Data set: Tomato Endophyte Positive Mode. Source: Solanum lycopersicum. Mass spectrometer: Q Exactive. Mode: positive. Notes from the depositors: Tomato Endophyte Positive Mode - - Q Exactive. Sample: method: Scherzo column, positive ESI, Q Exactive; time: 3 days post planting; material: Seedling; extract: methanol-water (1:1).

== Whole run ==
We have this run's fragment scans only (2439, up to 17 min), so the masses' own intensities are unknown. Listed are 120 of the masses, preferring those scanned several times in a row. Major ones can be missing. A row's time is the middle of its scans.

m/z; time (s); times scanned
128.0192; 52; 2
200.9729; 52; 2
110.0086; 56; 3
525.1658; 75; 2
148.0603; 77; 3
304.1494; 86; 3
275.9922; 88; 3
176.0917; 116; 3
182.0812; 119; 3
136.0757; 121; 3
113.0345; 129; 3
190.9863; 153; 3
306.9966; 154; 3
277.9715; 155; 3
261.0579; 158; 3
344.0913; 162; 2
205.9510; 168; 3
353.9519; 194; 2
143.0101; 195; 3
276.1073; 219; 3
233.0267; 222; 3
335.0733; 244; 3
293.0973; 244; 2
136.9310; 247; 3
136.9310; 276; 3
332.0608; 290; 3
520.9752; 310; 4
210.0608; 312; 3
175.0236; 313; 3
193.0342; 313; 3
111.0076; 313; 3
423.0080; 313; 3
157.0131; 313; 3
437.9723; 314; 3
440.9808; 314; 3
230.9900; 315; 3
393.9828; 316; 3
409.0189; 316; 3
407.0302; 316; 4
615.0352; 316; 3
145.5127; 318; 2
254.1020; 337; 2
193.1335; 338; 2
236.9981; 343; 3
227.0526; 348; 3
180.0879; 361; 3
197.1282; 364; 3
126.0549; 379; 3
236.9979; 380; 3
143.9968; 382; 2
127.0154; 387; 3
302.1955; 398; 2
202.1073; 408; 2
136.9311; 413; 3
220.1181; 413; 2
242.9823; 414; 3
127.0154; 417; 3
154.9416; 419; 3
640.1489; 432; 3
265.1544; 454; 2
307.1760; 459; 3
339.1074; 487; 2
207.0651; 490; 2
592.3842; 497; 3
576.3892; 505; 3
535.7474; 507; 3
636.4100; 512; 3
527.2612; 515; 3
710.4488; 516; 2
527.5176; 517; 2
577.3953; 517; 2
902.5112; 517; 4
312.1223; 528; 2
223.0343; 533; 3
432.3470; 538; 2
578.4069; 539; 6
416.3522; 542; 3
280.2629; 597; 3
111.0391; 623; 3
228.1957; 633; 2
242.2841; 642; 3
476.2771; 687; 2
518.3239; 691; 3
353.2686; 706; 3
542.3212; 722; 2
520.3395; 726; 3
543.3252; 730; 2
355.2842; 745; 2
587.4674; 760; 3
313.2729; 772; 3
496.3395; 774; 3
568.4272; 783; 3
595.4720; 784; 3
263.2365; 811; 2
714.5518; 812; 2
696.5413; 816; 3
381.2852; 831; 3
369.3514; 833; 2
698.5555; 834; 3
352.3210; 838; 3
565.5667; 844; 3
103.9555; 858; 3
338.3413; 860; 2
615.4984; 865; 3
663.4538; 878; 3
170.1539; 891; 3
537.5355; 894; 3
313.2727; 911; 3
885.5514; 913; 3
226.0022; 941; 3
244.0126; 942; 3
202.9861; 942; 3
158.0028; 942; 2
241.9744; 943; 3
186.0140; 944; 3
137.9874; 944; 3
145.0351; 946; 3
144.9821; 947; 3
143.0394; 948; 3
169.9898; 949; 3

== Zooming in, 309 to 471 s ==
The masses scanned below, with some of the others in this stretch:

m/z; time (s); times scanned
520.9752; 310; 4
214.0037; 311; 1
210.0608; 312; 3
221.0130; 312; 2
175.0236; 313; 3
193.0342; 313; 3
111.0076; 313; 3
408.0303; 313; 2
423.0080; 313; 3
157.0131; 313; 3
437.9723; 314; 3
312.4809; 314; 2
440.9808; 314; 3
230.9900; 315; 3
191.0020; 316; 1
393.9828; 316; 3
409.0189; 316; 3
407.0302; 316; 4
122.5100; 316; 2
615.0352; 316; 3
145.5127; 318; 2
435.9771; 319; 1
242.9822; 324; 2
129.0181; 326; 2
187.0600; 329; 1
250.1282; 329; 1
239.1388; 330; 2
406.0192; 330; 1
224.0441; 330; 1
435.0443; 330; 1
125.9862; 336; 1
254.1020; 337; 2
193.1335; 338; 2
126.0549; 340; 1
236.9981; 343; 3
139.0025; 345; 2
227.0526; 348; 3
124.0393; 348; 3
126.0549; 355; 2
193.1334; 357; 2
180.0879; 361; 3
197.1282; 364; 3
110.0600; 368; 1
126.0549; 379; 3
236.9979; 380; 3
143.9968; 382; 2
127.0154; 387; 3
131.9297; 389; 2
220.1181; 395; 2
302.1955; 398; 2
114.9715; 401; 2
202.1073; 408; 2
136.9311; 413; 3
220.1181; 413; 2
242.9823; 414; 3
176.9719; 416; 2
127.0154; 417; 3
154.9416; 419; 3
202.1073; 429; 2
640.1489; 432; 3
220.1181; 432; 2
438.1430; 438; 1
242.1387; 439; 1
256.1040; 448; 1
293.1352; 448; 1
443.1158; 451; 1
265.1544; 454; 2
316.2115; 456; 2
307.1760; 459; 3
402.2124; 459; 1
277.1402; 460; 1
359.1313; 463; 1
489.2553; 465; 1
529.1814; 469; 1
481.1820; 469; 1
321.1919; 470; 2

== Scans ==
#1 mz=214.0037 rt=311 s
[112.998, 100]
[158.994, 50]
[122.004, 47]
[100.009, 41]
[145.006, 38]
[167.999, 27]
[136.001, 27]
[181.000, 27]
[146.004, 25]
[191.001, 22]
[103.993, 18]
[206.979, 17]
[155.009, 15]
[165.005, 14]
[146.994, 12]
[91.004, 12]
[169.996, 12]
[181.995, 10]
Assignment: Losses from the precursor: CH2O2 to 167.999.

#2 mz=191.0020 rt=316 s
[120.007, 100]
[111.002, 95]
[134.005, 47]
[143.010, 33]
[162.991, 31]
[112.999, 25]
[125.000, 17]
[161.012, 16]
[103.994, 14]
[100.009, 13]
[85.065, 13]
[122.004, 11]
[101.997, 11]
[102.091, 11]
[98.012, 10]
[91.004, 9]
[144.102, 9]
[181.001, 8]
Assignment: Unknown.

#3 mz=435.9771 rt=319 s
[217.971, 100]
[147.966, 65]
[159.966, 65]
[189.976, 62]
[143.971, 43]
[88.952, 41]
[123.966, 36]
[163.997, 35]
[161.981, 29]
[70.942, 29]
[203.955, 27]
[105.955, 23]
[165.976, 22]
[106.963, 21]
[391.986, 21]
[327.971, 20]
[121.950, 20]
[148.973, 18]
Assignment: Reads as inorganic or metal-containing ion. (p = 0.80)

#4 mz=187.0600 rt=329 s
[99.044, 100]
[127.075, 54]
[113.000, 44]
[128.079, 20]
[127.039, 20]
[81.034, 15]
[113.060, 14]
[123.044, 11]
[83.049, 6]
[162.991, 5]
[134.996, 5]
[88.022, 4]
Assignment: Likely formula C8H10O5 ([M+H]+, ion C8H11O5+). (p = 0.76).
Assigned peaks: 81.034: C5H5O+ loss of C3H6O4; 83.049: C5H7O+ loss of C3H4O4; 99.044: C5H7O2+ loss of C3H4O3; 113.060: C6H9O2+ loss of C2H2O3; 123.044: C7H7O2+ loss of CH2O2 + H2O; 127.039: C6H7O3+ loss of C2H4O2

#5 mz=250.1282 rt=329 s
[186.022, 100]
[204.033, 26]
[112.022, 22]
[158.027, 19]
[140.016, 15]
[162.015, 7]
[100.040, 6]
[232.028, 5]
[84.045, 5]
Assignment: Ion formula probably C10H20NO6+. This ion alone may not settle the call. Much of the strong signal is not assigned to this ion.

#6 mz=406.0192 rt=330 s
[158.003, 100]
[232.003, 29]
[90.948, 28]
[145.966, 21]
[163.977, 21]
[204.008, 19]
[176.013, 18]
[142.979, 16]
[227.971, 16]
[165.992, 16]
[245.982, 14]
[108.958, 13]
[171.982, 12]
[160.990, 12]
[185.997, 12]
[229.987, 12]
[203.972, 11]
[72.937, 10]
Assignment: Reads as inorganic or metal-containing ion. (p = 0.80)

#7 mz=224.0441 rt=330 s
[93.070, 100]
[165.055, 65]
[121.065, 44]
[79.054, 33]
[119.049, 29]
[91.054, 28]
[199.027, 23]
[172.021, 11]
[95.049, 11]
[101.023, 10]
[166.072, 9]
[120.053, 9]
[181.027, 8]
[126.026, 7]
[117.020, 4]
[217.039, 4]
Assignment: Small ions: 101.023 C4H5O3+.

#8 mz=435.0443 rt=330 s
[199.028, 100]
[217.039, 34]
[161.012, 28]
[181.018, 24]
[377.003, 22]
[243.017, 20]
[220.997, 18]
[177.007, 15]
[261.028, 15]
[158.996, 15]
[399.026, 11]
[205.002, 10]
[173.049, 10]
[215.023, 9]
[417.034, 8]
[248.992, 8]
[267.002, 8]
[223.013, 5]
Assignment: Ranked ion formulas (unconfirmed): C12H21O13P2+ 0.64; C17H17NaO10P+ 0.32. The first would be C12H20O13P2 as [M+H]+. Under C12H21O13P2+: assigned product ions: 417.034 C12H19O12P2+, 399.026 C12H17O11P2+, 377.003 C9H15O12P2+, 267.002 C4H13O9P2+, 261.028 C6H15O7P2+, 248.992 C4H11O8P2+, 223.013 C3H13O7P2+, 220.997 C3H11O7P2+, 217.039 C5H15O5P2+, 215.023 C5H13O5P2+, 205.002 C3H11O6P2+, 199.028 C5H13O4P2+, 181.018 C5H11O3P2+, 177.007 C2H11O5P2+, 173.049 C4H15O3P2+, 161.012 C2H11O4P2+, 158.996 C2H9O4P2+.

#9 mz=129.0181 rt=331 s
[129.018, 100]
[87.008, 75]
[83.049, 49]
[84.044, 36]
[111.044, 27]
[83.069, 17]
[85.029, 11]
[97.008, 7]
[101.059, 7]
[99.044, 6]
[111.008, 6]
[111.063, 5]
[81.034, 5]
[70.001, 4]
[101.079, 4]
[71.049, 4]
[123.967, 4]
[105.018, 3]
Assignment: Ion formula probably C5H5O4+.

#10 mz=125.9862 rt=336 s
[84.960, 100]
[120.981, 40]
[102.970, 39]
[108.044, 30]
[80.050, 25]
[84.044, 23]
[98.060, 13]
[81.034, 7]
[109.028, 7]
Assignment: Likely calcium adduct ion: CaC3H4NO2+. (p = 0.65)

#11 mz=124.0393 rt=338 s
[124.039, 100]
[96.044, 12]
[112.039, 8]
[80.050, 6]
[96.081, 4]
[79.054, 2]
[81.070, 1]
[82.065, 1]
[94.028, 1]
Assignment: Likely formula C6H5NO2 ([M+H]+, ion C6H6NO2+). (p = 0.78).
Assigned peaks: 80.050: C5H6N+ loss of CO2; 94.028: C5H4NO+ loss of CH2O; 96.044: C5H6NO+ loss of CO; 124.039: C6H6NO2+ (precursor)

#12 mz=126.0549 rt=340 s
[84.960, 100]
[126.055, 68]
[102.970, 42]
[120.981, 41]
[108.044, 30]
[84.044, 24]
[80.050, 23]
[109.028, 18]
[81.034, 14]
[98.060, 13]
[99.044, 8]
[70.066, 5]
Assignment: Likely formula C6H7NO2 ([M+H]+, ion C6H8NO2+).

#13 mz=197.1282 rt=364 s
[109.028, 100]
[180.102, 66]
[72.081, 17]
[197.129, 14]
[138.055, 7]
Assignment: Composition C10H17N2O2+; not identified further. (p = 1.00). Class: Furans.
Assigned peaks: 72.081: C4H10N+ loss of C6H7NO2; 109.028: C6H5O2+ loss of C4H12N2; 138.055: C7H8NO2+ loss of C3H9N; 180.102: C10H14NO2+ loss of NH3; 197.129: C10H17N2O2+ (precursor)

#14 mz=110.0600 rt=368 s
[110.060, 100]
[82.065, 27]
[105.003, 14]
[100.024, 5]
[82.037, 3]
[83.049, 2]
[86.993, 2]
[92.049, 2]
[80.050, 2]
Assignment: Composition C6H8NO+; not identified further. (p = 0.99).
Assigned peaks: 80.050: C5H6N+ loss of CH2O; 82.065: C5H8N+ loss of CO; 83.049: C5H7O+ loss of HCN; 92.049: C6H6N+ loss of H2O; 110.060: C6H8NO+ (precursor)

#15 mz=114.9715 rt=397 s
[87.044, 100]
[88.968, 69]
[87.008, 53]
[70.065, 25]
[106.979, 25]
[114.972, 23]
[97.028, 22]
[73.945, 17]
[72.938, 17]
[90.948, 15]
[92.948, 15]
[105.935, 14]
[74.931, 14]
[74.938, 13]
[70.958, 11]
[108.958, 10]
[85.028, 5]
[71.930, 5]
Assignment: Reads as inorganic or metal-containing ion. (p = 0.80)

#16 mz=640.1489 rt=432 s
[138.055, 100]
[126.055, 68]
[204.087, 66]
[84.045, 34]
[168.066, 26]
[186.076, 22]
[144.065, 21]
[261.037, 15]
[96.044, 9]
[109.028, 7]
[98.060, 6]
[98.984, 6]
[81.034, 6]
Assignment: Composition C20H35NO20P+; not identified further. (p = 0.98).
Assigned peaks: 81.034: C5H5O+; 84.045: C4H6NO+; 96.044: C5H6NO+; 98.060: C5H8NO+; 98.984: H4O4P+; 109.028: C6H5O2+; 126.055: C6H8NO2+; 138.055: C7H8NO2+; 144.065: C6H10NO3+; 168.066: C8H10NO3+; 186.076: C8H12NO4+; 204.087: C8H14NO5+; 261.037: C6H14O9P+

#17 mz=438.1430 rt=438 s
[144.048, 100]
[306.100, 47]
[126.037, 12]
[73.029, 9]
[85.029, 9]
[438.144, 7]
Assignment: Ranked ion formulas (unconfirmed): C17H28NO10S+ 0.42. Losses from the precursor: C5H8O4 to 306.100. Small ions: 85.029 C4H5O2+, 73.029 C3H5O2+.

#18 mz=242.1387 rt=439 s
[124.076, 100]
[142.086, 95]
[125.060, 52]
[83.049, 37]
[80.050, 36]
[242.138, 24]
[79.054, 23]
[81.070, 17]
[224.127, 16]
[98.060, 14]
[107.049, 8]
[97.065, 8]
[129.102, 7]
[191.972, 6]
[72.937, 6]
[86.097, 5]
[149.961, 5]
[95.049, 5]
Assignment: Likely formula C12H19NO4 ([M+H]+, ion C12H20NO4+). (p = 0.87).
Assigned peaks: 79.054: C6H7+ loss of C6H13NO4; 80.050: C5H6N+ loss of C7H14O4; 81.070: C6H9+ loss of C6H11NO4; 83.049: C5H7O+ loss of C7H13NO3; 86.097: C5H12N+ loss of C7H8O4; 95.049: C6H7O+ loss of C6H13NO3; 97.065: C6H9O+ loss of C6H11NO3; 98.060: C5H8NO+ loss of C7H12O3; 107.049: C7H7O+ loss of C5H13NO3; 124.076: C7H10NO+ loss of C5H10O3; 125.060: C7H9O2+ loss of C5H11NO2; 142.086: C7H12NO2+ loss of C5H8O2; 224.127: C12H18NO3+ loss of H2O; 242.138: C12H20NO4+ (precursor)

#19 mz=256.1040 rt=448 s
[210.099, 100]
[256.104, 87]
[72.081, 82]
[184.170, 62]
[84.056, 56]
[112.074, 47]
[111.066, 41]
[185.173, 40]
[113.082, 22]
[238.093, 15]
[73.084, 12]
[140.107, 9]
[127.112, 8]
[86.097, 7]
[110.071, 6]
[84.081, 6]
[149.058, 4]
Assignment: Likely formula C9H13N5O4 ([M+H]+, ion C9H14N5O4+). (p = 0.77).
Assigned peaks: 72.081: C4H10N+ loss of C5H4N4O4; 84.056: C3H6N3+ loss of C6H8N2O4; 84.081: C5H10N+ loss of C4H4N4O4; 86.097: C5H12N+ loss of C4H2N4O4; 110.071: C5H8N3+ loss of C4H6N2O4; 111.066: C4H7N4+ loss of C5H7NO4; 113.082: C4H9N4+ loss of C5H5NO4; 210.099: C8H12N5O2+ loss of CH2O2; 238.093: C9H12N5O3+ loss of H2O; 256.104: C9H14N5O4+ (precursor)

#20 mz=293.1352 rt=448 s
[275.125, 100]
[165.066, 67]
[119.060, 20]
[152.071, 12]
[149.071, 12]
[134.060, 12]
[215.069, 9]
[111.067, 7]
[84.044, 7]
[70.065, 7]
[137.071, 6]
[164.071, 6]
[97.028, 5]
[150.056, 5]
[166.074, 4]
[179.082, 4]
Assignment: Ranked ion formulas (unconfirmed): C12H17N6O3+ 0.82. The first would be C12H16N6O3 as [M+H]+. Under C12H17N6O3+: fragments: 275.125 C12H15N6O2+, 179.082 C9H11N2O2+, 165.066 C8H9N2O2+, 164.071 C9H10NO2+, 152.071 C8H10NO2+, 150.056 C8H8NO2+, 149.071 C8H9N2O+, 137.071 C7H9N2O+, 134.060 C8H8NO+, 119.060 C7H7N2+, 111.067 C4H7N4+, 97.028 C5H5O2+, 84.044 C4H6NO+, 70.065 C4H8N+. Losses from the precursor: H2O to 275.125.

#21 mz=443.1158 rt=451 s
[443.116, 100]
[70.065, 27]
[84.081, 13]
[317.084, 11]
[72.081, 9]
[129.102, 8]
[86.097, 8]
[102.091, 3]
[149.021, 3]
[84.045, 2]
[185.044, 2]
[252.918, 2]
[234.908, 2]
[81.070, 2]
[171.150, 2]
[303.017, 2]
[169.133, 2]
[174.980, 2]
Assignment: Small ions: 171.150 C9H19N2O+, 129.102 C6H13N2O+, 102.091 C5H12NO+, 86.097 C5H12N+, 84.081 C5H10N+, 84.045 C4H6NO+, 81.070 C6H9+, 72.081 C4H10N+, 70.065 C4H8N+. Commonly read as 86.097 (leucine or isoleucine immonium), 84.081 (lysine or pipecolate immonium), 70.065 (proline immonium), though other structures fit.

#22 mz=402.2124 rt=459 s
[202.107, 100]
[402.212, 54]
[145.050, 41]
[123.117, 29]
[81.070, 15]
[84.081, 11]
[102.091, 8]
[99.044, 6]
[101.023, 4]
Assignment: Likely formula C19H31NO8 ([M+H]+, ion C19H32NO8+). (p = 0.96).
Possible structures for C19H31NO8 [M+H]+ (probability): CC1(C)CC(OC(=O)CCC(=O)O)CC(C)(C)N1CCOC(=O)CCC(=O)O (in silico), p=0.22; something else, p=0.78
Assigned peaks: 81.070: C6H9+; 84.081: C5H10N+; 99.044: C5H7O2+; 101.023: C4H5O3+; 102.091: C5H12NO+; 123.117: C9H15+; 145.050: C6H9O4+; 202.107: C9H16NO4+; 402.212: C19H32NO8+ (precursor)

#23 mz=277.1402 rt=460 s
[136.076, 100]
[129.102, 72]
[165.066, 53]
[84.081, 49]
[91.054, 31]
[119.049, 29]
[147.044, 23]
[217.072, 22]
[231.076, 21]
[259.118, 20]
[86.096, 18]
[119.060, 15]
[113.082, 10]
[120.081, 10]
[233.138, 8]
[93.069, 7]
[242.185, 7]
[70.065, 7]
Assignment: Ranked ion formulas (unconfirmed): C12H17N6O2+ 0.22. Small ions: 129.102 C6H13N2O+, 113.082 C4H9N4+, 93.069 C7H9+, 91.054 C7H7+, 86.096 C5H12N+, 84.081 C5H10N+, 70.065 C4H8N+. Commonly read as 91.054 (benzyl or tropylium), 86.096 (leucine or isoleucine immonium), 84.081 (lysine or pipecolate immonium), though other structures fit.

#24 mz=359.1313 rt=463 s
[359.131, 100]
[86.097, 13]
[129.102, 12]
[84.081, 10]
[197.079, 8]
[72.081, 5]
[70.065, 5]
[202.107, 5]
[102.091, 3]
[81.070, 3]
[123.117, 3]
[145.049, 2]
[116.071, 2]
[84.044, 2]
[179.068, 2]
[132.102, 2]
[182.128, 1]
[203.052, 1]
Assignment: Losses from the precursor: C6H10O5 to 197.079, C6H12O6 to 179.068. Small ions: 132.102 C6H14NO2+, 129.102 C6H13N2O+, 123.117 C9H15+, 116.071 C5H10NO2+, 102.091 C5H12NO+, 86.097 C5H12N+, 84.081 C5H10N+, 84.044 C4H6NO+, 81.070 C6H9+, 72.081 C4H10N+, 70.065 C4H8N+. Commonly read as 86.097 (leucine or isoleucine immonium), 84.081 (lysine or pipecolate immonium), 70.065 (proline immonium), though other structures fit.

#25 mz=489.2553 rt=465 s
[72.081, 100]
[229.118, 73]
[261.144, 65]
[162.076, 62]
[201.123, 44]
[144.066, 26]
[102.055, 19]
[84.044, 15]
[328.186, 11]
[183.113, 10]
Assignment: Likely formula C21H36N4O9 ([M+H]+, ion C21H37N4O9+). (p = 1.00).
Assigned peaks: 72.081: C4H10N+; 84.044: C4H6NO+; 102.055: C4H8NO2+; 144.066: C6H10NO3+; 162.076: C6H12NO4+; 183.113: C9H15N2O2+; 201.123: C9H17N2O3+; 229.118: C10H17N2O4+; 261.144: C11H21N2O5+; 328.186: C15H26N3O5+ loss of C6H11NO4

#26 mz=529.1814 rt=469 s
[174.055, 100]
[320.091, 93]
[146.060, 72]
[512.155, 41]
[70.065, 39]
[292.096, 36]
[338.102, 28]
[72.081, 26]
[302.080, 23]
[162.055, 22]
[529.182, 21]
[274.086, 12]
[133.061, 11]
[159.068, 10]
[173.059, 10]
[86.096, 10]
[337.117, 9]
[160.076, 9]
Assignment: Ranked ion formulas (unconfirmed): C26H29N2O10+ 0.77; C18H33N4O12S+ 0.18. Under C26H29N2O10+: fragments: 512.155 C26H26NO10+, 338.102 C19H16NO5+, 337.117 C19H17N2O4+, 320.091 C19H14NO4+, 302.080 C19H12NO3+, 292.096 C18H14NO3+, 274.086 C18H12NO2+, 174.055 C10H8NO2+, 173.059 C11H9O2+, 162.055 C9H8NO2+, 160.076 C10H10NO+, 146.060 C9H8NO+, 133.061 C4H9N2O3+, 86.096 C5H12N+, 72.081 C4H10N+, 70.065 C4H8N+. Losses from the precursor: NH3 to 512.155.

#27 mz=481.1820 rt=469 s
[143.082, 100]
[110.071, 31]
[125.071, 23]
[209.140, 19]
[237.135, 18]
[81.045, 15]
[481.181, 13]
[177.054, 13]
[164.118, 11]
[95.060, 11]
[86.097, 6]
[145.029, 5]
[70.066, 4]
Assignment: Small ions: 164.118 C9H14N3+, 143.082 C6H11N2O2+, 125.071 C6H9N2O+, 110.071 C5H8N3+, 95.060 C5H7N2+, 86.097 C5H12N+, 81.045 C4H5N2+. Commonly read as 110.071 (histidine immonium), though other structures fit.

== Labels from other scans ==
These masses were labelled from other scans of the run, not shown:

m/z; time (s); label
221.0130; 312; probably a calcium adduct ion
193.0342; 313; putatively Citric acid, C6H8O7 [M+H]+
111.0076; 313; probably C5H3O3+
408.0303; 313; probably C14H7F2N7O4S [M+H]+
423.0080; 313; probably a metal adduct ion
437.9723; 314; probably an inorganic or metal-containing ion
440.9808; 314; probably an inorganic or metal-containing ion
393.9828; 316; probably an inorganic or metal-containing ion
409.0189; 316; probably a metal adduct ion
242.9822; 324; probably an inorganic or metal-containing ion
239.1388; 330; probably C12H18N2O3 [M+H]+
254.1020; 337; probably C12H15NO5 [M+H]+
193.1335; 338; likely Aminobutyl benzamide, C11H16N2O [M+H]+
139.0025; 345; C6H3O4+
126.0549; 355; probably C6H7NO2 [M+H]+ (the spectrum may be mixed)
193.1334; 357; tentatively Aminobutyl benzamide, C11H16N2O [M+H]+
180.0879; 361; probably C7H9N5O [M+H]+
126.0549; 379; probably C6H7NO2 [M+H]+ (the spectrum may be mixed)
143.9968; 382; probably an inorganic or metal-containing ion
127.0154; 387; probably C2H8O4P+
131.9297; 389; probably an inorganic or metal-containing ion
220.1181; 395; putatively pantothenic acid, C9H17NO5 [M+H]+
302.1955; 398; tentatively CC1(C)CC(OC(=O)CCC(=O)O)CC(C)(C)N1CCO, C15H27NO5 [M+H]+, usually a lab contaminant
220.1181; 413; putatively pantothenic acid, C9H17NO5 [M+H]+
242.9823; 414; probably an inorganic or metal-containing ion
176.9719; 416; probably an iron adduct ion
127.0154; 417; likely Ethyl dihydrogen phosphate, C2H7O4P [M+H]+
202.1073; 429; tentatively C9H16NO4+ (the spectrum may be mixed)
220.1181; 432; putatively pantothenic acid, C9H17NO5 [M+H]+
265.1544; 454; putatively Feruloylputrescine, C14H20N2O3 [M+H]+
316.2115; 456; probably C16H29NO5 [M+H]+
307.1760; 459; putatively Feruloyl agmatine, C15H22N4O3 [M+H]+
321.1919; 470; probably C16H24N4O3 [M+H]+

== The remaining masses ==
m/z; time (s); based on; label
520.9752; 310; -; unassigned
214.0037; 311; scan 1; unassigned
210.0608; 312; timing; probably [M+NH4]+ of the molecule that gives 193.0342 (putatively Citric acid)
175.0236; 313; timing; probably [M+H-H2O]+ of the molecule that gives 193.0342 (putatively Citric acid)
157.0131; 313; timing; probably [M+H-2H2O]+ of the molecule that gives 193.0342 (putatively Citric acid)
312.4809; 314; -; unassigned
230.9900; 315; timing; probably [M+K]+ of the molecule that gives 193.0342 (putatively Citric acid)
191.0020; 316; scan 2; unassigned
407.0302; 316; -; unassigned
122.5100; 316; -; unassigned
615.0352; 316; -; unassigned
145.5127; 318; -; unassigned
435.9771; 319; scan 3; probably an inorganic or metal-containing ion
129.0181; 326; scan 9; tentatively C5H5O4+
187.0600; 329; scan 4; probably C8H10O5 [M+H]+
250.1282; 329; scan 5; tentatively C10H20NO6+ (the spectrum may be mixed)
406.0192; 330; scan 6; probably an inorganic or metal-containing ion
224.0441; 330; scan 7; unassigned
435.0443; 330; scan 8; unassigned
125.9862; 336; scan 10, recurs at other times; probably a calcium adduct ion (perhaps background, or a peak's tail)
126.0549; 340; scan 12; probably C6H7NO2 [M+H]+
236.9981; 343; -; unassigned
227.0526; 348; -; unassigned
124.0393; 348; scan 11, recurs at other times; probably C6H5NO2 [M+H]+ (perhaps background, or a peak's tail)
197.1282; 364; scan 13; C10H17N2O2+
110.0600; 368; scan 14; C6H8NO+
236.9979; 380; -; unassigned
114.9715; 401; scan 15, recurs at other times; probably an inorganic or metal-containing ion (perhaps background, or a peak's tail)
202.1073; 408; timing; probably [M+H-H2O]+ of the molecule that gives 220.1181 (putatively pantothenic acid)
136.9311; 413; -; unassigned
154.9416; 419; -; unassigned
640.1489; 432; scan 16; C20H35NO20P+
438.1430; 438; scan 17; unassigned
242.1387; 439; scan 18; probably C12H19NO4 [M+H]+
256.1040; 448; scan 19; probably C9H13N5O4 [M+H]+
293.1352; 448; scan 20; unassigned
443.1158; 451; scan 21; unassigned
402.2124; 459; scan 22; probably C19H31NO8 [M+H]+
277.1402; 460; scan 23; unassigned
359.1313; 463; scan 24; unassigned
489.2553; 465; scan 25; probably C21H36N4O9 [M+H]+
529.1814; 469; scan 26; unassigned
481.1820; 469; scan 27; unassigned

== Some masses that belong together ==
- At 313 s, 5 masses probably come from one molecule, putatively Citric acid (C6H8O7): 193.0342 [M+H]+, 210.0608 [M+NH4]+, 230.9900 [M+K]+, 175.0236 [M+H-H2O]+ and 157.0131 [M+H-2H2O]+.
- At 413 s, 2 masses probably come from one molecule, putatively pantothenic acid (C9H17NO5): 220.1181 [M+H]+ and 202.1073 [M+H-H2O]+.